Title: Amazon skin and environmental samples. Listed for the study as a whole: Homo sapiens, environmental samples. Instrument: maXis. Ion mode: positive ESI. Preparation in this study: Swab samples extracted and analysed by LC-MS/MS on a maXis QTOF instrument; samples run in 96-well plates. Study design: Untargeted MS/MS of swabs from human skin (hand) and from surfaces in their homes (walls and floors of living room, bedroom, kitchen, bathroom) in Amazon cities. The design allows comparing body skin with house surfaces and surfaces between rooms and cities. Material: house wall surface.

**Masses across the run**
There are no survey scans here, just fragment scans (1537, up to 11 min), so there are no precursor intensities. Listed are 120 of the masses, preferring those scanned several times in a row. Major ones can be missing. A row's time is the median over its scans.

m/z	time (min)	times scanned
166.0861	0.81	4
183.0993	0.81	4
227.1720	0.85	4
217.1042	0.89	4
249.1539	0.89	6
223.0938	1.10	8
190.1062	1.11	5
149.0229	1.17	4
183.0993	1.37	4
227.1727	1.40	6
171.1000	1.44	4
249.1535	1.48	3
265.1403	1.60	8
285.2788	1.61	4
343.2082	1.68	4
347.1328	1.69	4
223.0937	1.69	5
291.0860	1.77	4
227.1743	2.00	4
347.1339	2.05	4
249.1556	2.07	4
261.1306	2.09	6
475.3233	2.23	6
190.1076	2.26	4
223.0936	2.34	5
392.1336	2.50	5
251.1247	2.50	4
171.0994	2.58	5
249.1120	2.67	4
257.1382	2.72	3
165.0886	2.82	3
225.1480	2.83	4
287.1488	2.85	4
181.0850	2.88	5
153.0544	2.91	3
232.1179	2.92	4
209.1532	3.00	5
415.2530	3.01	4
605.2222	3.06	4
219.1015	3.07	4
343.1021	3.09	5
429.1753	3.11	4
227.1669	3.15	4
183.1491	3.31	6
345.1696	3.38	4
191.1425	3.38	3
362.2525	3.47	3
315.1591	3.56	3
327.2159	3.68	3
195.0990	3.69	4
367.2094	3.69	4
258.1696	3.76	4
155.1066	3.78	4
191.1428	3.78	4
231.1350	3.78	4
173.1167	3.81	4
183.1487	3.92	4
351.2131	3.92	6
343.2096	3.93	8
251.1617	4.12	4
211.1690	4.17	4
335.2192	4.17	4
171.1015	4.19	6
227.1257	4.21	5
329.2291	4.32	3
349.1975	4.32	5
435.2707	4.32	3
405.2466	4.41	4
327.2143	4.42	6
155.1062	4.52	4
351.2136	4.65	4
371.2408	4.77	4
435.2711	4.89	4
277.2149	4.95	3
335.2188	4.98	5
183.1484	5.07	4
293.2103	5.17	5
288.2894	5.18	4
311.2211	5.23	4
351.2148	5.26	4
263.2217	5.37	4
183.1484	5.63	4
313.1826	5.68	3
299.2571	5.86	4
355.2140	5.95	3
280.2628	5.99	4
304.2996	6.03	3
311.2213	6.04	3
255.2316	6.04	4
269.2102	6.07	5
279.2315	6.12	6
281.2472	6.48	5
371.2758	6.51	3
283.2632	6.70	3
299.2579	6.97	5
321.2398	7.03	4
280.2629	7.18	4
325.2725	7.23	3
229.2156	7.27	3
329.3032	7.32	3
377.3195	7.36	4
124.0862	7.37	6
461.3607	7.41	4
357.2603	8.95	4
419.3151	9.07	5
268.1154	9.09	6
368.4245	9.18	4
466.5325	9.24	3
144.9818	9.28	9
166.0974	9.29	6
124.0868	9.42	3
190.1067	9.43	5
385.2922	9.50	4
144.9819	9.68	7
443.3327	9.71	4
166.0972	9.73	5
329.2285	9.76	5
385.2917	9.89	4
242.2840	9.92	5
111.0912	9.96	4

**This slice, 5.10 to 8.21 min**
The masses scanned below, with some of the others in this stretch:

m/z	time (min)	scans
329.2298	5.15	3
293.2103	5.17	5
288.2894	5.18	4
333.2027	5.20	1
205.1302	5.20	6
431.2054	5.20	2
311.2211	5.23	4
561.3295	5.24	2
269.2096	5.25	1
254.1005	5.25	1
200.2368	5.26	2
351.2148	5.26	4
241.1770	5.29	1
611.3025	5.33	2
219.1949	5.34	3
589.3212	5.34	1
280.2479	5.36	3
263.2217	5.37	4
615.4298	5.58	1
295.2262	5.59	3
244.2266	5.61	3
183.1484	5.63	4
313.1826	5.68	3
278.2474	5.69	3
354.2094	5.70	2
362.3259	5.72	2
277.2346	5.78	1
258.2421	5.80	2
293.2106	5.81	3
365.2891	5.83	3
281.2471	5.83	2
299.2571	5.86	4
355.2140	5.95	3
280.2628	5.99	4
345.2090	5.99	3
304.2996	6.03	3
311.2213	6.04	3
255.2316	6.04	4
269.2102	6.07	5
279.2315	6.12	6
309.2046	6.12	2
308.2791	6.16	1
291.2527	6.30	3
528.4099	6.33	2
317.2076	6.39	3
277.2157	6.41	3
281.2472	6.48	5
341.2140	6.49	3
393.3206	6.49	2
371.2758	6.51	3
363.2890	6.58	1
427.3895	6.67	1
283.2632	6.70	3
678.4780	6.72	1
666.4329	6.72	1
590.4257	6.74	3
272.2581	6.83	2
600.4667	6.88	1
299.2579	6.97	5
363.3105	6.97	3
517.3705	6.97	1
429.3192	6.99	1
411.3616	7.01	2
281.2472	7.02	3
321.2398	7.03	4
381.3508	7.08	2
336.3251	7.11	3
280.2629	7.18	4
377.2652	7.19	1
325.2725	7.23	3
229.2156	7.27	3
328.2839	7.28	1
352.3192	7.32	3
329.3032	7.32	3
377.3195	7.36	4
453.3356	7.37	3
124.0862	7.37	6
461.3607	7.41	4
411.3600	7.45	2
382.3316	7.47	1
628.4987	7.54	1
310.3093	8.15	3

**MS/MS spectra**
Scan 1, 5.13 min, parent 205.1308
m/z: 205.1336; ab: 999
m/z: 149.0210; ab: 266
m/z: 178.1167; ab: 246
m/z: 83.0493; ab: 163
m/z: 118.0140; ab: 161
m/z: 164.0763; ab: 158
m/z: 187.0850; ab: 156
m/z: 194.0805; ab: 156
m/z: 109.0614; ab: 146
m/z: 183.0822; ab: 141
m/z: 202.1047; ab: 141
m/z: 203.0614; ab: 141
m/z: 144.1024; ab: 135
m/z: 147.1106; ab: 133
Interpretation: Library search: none. No confident formula. By mass alone: 144.1024 C7H14NO2+.

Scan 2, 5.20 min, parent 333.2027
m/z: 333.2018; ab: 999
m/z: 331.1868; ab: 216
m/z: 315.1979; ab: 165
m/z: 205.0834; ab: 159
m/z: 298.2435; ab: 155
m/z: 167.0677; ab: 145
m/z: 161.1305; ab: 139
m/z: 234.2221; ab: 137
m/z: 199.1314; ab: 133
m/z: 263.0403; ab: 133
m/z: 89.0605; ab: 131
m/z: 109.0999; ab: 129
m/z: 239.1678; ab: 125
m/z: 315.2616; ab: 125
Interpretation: Best ion formula, uncertain: C18H30NaO4+. This ion alone may not settle the call.

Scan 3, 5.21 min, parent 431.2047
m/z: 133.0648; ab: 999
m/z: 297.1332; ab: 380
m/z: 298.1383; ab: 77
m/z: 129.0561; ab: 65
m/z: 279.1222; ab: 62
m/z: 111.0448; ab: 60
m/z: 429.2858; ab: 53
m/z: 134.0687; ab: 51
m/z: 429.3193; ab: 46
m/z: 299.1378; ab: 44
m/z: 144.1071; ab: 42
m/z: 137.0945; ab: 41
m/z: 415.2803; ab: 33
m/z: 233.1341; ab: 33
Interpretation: Best ion formula, uncertain: C24H31O7+. A better scan would help confirm this. Confidence 0.73.
Peak formulas, by exact mass:
297.1332 C15H21O6+
279.1222 C15H19O5+
133.0648 C9H9O+
111.0448 C6H7O2+

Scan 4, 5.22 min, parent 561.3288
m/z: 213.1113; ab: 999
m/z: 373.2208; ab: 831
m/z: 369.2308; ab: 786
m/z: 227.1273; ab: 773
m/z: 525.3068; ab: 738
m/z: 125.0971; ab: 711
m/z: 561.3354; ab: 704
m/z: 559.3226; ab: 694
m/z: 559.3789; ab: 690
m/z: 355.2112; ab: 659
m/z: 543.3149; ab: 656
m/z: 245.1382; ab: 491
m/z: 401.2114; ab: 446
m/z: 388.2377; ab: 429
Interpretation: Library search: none. Tentative formulas, best first: C29H45N4O7+ 0.12. Precursor loses 2 H2O to 525.3068. By mass alone: 125.0971 C8H13O+.

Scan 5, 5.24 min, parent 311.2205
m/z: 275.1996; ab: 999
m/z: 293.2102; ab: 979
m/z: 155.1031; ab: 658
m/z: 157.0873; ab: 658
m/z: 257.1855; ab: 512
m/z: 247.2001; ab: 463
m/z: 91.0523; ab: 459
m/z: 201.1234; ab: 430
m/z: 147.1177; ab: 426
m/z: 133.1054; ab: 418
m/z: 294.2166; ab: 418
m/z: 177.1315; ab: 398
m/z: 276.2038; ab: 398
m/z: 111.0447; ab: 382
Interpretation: Best ion formula, uncertain: C18H31O4+. A better scan would help confirm this. Much of the strong signal is not assigned to this ion.

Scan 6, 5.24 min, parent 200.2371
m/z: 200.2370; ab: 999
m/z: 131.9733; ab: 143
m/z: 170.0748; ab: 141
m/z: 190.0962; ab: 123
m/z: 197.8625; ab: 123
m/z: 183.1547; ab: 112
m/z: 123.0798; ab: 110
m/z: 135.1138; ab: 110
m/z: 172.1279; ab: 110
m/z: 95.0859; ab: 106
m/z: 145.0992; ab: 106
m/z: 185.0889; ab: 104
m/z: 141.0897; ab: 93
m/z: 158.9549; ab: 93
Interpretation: Best ion formula, uncertain: C13H30N+. A better scan would help confirm this.

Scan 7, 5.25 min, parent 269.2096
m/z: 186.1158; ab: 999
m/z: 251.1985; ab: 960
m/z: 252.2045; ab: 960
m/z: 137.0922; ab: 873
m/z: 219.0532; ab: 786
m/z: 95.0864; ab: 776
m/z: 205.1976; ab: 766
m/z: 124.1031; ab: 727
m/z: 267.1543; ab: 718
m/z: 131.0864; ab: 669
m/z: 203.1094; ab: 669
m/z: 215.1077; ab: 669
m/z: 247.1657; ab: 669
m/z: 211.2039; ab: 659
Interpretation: Best ion formula, uncertain: C16H29O3+. A better scan would help confirm this. Much of the strong signal is not assigned to this ion.

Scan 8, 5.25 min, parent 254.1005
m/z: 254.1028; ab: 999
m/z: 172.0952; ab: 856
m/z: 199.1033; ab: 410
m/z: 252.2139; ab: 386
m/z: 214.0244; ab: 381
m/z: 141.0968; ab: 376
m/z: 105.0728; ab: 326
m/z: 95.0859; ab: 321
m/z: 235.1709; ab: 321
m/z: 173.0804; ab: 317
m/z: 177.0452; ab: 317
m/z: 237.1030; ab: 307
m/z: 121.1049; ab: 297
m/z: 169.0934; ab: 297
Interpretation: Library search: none. No confident formula. By mass alone: 95.0859 C7H11+.

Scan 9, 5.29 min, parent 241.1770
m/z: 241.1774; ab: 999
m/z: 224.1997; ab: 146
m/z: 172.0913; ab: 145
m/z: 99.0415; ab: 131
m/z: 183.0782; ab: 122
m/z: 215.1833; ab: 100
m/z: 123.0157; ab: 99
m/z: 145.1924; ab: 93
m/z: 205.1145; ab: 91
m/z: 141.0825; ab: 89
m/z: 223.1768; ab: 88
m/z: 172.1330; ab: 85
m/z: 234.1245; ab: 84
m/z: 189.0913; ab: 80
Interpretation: Best ion formula, uncertain: C12H26NaO3+. A better scan would help confirm this.

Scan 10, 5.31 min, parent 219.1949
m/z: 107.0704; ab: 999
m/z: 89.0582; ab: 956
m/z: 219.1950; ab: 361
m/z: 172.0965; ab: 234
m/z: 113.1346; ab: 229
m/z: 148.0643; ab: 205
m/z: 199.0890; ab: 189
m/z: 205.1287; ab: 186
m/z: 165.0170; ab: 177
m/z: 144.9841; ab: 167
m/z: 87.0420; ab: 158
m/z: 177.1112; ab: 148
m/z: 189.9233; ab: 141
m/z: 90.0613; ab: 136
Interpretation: Best ion formula, uncertain: C12H27O3+. Much of the strong signal is not assigned to this ion.

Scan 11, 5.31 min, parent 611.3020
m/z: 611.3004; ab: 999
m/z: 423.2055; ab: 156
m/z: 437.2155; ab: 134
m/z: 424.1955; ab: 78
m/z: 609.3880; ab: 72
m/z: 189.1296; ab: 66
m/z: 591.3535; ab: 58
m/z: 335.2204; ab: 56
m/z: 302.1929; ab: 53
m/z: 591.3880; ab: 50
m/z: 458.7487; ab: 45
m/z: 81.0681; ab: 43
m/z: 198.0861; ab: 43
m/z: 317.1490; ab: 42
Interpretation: Best ion formula, uncertain: C29H48NaO12+. This ion alone may not settle the call.

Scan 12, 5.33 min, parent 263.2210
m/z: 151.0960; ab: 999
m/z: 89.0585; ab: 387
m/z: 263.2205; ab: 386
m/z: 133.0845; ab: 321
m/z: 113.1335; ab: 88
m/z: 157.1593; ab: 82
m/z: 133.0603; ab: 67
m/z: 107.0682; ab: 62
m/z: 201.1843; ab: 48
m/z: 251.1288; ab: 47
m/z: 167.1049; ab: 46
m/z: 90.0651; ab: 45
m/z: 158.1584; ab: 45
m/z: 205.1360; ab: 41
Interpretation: C14H31O4+; most likely C14H30O4 as [M+H]+. No structure assigned. A better scan would help confirm this. Confidence 0.85.
Peak formulas, by exact mass:
263.2205 C14H31O4+ precursor
201.1843 C12H25O2+
157.1593 C10H21O+
151.0960 C6H15O4+
113.1335 C8H17+
Chance of each structure for C14H30O4 [M+H]+:
36% 2-[2-(2-octoxyethoxy)ethoxy]ethanol, CCCCCCCCOCCOCCOCCO
3% 2-[2-[2-(2-ethylhexoxy)ethoxy]ethoxy]ethanol, CCCCC(CC)COCCOCCOCCO
61% other

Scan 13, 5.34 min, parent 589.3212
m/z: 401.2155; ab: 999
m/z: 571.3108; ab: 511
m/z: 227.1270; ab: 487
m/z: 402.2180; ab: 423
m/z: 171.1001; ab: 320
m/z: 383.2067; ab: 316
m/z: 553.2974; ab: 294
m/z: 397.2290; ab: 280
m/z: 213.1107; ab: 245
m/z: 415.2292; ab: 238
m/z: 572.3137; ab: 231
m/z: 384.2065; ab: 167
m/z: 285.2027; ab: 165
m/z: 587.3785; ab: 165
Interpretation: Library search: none. No confident formula. Precursor loses H2O to 571.3108, 2 H2O to 553.2974.

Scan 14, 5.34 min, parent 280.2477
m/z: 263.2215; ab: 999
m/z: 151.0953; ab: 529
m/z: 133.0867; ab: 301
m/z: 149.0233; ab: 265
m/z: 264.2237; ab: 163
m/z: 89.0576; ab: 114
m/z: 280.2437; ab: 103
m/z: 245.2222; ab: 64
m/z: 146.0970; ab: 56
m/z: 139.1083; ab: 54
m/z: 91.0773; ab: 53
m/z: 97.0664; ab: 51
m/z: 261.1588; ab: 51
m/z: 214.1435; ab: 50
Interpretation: Comes out with scan 12, and together they fit one molecule, C14H30O4, as [M+H]+ there and [M+NH4]+ here. Going by this scan only: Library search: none. No confident formula. Precursor loses NH3 to 263.2215.

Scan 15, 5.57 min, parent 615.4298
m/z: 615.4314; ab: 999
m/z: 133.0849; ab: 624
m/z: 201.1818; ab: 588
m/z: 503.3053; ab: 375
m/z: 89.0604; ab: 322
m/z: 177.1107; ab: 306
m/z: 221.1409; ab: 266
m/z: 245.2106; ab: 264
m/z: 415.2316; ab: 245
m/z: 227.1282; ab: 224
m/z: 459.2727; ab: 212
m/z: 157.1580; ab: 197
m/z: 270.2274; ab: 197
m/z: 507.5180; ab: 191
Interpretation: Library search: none. No confident formula. By mass alone: 89.0604 C4H9O2+. Commonly read as 89.0604 (polyethylene glycol unit), though other structures fit.

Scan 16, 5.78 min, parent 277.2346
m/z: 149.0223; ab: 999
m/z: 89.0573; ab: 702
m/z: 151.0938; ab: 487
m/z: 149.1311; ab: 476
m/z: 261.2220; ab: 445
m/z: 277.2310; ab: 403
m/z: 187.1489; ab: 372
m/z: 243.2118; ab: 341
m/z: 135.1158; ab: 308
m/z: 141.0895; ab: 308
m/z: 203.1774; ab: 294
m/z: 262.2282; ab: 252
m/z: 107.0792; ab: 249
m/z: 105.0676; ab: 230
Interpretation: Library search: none. No confident formula.

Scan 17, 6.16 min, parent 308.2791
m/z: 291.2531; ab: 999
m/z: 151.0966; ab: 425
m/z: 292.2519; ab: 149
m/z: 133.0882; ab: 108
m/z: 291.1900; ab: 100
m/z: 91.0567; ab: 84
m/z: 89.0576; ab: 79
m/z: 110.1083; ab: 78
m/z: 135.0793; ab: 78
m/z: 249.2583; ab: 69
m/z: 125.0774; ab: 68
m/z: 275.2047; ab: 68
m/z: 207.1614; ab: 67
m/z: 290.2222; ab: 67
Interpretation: Best ion formula, uncertain: C16H38NO4+. A better scan would help confirm this. Confidence 0.79.
Peak formulas, by exact mass:
291.2531 C16H35O4+
151.0966 C6H15O4+
Chance of each structure for C16H34O4 [M+NH4]+:
19% 2-[2-(2-decoxyethoxy)ethoxy]ethanol, CCCCCCCCCCOCCOCCOCCO
81% other

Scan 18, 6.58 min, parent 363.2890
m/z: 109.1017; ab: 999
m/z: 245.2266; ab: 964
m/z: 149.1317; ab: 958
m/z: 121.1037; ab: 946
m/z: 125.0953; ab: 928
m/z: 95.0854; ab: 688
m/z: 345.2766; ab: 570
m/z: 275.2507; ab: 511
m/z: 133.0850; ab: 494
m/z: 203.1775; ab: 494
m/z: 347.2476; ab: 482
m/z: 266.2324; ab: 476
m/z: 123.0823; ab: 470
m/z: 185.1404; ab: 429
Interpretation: Best ion formula, uncertain: C23H39O3+. Much of the strong signal is not assigned to this ion.

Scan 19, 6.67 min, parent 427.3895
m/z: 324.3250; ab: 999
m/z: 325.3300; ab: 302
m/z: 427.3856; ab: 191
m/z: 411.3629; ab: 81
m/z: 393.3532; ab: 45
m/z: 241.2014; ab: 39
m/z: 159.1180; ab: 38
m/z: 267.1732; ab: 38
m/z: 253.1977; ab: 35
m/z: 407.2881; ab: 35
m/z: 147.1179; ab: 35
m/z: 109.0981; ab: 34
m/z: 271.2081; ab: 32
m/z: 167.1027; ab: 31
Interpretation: C25H51N2O3+; most likely C25H50N2O3 as [M+H]+. No structure assigned. A better scan would help confirm this. Confidence 0.84.
Peak formulas, by exact mass:
427.3856 C25H51N2O3+ precursor
324.3250 C21H42NO+
Chance of each structure for C25H50N2O3 [M+H]+:
31% carboxymethyl-dimethyl-[3-(octadecanoylamino)propyl]azanium, CCCCCCCCCCCCCCCCCC(=O)NCCC[N+](C)(C)CC(=O)[O-]
6% CC(C)CCCCCCCCCCCCCCC(=O)NCCC[N+](C)(C)CC(=O)[O-]
63% other

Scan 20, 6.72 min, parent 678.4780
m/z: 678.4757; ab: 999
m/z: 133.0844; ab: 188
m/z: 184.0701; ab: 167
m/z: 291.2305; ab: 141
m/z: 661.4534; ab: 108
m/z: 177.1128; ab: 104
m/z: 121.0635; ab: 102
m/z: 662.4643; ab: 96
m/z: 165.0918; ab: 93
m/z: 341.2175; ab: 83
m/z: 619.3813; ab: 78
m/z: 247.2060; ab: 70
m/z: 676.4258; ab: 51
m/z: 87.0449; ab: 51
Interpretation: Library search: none. No confident formula. Precursor loses NH3 to 661.4534. By mass alone: 87.0449 C4H7O2+.

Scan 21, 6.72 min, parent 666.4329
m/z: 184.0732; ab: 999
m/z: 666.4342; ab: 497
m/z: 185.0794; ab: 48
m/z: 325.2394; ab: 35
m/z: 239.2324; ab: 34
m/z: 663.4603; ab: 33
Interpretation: C33H65NO10P+; most likely C33H64NO10P as [M+H]+. No structure assigned. Confidence 0.72. Class: Glycerophospholipids.
Peak formulas, by exact mass:
666.4342 C33H65NO10P+ precursor
184.0732 C5H15NO4P+

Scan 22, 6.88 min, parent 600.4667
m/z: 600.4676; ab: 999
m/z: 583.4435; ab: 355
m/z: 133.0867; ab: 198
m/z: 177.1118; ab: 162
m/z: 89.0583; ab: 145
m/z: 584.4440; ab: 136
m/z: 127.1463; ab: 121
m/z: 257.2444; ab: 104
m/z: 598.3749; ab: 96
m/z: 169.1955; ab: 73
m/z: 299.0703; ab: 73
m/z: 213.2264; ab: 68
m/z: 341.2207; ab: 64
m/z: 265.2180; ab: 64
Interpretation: Tentatively Polidocanol, CCCCCCCCCCCCOCCOCCOCCOCCOCCOCCOCCOCCOCCO or a related isomer (C30H62O10, [M+NH4]+).

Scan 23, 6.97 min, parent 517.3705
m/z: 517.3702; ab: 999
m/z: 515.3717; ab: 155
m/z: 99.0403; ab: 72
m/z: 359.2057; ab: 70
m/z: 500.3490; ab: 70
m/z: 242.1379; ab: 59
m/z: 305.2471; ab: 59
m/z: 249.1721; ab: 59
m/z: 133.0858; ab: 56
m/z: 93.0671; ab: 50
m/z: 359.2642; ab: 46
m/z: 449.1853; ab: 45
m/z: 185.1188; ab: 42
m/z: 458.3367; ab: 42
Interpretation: Best ion formula, uncertain: C26H54NaO8+. This ion alone may not settle the call.

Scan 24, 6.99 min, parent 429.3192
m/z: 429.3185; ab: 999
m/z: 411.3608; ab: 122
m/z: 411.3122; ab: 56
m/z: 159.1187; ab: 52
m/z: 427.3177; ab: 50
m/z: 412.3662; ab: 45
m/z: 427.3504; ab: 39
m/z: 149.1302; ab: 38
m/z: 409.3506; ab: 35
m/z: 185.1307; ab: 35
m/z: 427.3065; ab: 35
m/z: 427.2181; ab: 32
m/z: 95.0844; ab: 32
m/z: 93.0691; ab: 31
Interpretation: The ion is C22H46NaO6+. This ion alone may not settle the call.

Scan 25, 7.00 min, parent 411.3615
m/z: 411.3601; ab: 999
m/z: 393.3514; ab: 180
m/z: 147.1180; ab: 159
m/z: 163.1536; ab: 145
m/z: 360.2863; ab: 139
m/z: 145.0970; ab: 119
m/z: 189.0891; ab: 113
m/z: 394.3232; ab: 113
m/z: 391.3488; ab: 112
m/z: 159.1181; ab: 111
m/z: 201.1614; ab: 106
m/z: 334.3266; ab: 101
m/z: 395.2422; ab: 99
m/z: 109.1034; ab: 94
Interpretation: Best ion formula, uncertain: C29H47O+.

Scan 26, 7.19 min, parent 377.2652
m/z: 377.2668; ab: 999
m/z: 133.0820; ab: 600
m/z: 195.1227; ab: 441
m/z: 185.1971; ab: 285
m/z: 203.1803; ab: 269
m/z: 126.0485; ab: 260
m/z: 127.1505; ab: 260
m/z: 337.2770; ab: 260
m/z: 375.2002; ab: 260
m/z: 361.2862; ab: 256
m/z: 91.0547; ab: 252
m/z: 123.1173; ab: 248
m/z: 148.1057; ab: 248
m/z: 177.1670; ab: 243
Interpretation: Best ion formula, uncertain: C21H38NaO4+. This ion alone may not settle the call. Much of the strong signal is not assigned to this ion.

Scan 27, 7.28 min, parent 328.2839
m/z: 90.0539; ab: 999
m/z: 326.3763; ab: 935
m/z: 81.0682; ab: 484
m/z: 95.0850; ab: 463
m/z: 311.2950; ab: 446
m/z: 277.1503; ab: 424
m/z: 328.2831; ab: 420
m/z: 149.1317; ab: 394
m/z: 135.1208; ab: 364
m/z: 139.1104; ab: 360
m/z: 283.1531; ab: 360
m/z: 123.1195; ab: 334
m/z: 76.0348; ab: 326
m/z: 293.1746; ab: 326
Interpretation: Best ion formula, uncertain: C19H38NO3+. Much of the strong signal is not assigned to this ion.

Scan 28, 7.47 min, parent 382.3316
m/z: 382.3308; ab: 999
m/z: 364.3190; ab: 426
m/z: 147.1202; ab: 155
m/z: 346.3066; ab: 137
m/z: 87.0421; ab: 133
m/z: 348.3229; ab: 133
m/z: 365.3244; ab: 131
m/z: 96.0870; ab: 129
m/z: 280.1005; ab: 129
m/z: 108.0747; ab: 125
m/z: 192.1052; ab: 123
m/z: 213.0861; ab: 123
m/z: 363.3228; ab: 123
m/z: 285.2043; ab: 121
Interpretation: Best ion formula, uncertain: C23H44NO3+.

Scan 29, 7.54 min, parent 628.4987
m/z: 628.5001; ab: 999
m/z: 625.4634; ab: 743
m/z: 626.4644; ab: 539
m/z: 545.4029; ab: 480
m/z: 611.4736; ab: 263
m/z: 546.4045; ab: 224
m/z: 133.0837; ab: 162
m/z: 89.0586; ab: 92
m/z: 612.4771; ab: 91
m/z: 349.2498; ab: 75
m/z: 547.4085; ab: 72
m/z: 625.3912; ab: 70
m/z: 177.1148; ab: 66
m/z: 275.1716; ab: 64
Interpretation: Best ion formula, uncertain: C32H70NO10+. A better scan would help confirm this. Much of the strong signal is not assigned to this ion.

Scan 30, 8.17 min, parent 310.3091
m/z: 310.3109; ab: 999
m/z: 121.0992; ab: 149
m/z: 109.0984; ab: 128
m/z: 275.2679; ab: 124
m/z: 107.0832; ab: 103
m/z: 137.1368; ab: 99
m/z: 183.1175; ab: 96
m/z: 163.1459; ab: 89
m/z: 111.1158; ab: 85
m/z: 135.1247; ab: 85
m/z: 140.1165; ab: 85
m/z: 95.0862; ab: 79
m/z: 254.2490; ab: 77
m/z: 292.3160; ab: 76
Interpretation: Best ion formula, uncertain: C20H40NO+. A better scan would help confirm this.

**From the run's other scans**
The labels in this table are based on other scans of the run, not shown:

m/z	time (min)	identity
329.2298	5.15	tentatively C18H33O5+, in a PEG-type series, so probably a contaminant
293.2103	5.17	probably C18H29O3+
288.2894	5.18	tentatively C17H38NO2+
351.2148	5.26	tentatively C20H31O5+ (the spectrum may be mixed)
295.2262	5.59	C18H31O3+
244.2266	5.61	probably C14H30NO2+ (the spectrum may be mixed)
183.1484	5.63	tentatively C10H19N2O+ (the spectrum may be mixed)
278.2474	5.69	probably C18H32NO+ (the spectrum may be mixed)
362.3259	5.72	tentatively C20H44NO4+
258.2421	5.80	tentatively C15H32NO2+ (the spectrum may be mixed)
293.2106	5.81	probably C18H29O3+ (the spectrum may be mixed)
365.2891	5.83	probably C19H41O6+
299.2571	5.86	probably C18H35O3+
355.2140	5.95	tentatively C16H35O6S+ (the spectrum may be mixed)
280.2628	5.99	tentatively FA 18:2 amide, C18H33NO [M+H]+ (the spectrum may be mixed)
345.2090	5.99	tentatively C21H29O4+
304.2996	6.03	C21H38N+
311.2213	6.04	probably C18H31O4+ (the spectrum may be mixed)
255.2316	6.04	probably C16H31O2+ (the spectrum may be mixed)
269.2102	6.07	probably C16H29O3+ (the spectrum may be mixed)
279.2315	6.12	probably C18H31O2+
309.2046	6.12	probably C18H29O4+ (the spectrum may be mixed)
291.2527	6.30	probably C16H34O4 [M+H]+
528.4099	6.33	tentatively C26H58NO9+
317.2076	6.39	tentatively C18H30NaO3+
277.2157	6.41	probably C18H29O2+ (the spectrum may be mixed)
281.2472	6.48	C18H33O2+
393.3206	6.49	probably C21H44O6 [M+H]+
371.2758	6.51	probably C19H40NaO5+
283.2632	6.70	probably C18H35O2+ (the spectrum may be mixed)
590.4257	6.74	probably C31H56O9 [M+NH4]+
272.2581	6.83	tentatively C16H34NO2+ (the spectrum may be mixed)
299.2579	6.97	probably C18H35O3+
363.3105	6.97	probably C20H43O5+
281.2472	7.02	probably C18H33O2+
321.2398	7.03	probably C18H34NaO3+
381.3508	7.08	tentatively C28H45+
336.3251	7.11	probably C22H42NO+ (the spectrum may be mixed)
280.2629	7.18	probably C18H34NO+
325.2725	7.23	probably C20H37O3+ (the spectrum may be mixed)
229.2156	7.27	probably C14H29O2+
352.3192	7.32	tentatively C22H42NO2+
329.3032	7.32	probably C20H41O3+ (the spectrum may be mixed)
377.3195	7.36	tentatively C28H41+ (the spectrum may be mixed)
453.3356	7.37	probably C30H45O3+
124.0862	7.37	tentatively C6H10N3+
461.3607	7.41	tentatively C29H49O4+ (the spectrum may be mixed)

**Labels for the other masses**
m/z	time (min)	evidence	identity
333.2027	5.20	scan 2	tentatively C18H30NaO4+
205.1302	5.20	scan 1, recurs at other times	unknown (perhaps background, or a peak's tail)
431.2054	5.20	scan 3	tentatively C24H31O7+
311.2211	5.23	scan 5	tentatively C18H31O4+ (the spectrum may be mixed)
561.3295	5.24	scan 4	unknown
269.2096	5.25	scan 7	tentatively C16H29O3+ (the spectrum may be mixed)
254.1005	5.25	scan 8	unknown
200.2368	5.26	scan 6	tentatively C13H30N+
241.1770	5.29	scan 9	tentatively C12H26NaO3+
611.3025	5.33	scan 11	tentatively C29H48NaO12+
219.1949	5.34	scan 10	tentatively C12H27O3+ (the spectrum may be mixed), in a PEG-type series, so probably a contaminant
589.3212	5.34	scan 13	unknown
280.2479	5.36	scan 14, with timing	probably [M+NH4]+ of the molecule that gives 263.2217 (C14H30O4), in a PEG-type series, so probably a contaminant
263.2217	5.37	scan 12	probably C14H30O4 [M+H]+, in a PEG-type series, so probably a contaminant
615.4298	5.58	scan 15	unknown
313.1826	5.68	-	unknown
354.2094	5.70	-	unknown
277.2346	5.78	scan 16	unknown
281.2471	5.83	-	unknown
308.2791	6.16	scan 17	tentatively C16H38NO4+
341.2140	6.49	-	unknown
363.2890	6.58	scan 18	tentatively C23H39O3+ (the spectrum may be mixed)
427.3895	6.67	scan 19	probably C25H50N2O3 [M+H]+
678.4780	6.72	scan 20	unknown
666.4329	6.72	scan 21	probably C33H64NO10P [M+H]+
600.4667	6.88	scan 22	tentatively Polidocanol or an isomer, C30H62O10 [M+NH4]+, usually a lab contaminant
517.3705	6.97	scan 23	tentatively C26H54NaO8+
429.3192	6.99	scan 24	probably C22H46NaO6+
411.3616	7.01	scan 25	tentatively C29H47O+
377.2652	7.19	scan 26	tentatively C21H38NaO4+ (the spectrum may be mixed)
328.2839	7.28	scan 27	tentatively C19H38NO3+ (the spectrum may be mixed)
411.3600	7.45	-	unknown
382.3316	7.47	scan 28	tentatively C23H44NO3+
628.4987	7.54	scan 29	tentatively C32H70NO10+ (the spectrum may be mixed)
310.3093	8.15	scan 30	tentatively C20H40NO+

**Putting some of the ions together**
- At 5.37 min, 2 masses probably come from one molecule, C14H30O4, in a PEG-type series, so probably a contaminant: 263.2217 [M+H]+ and 280.2479 [M+NH4]+.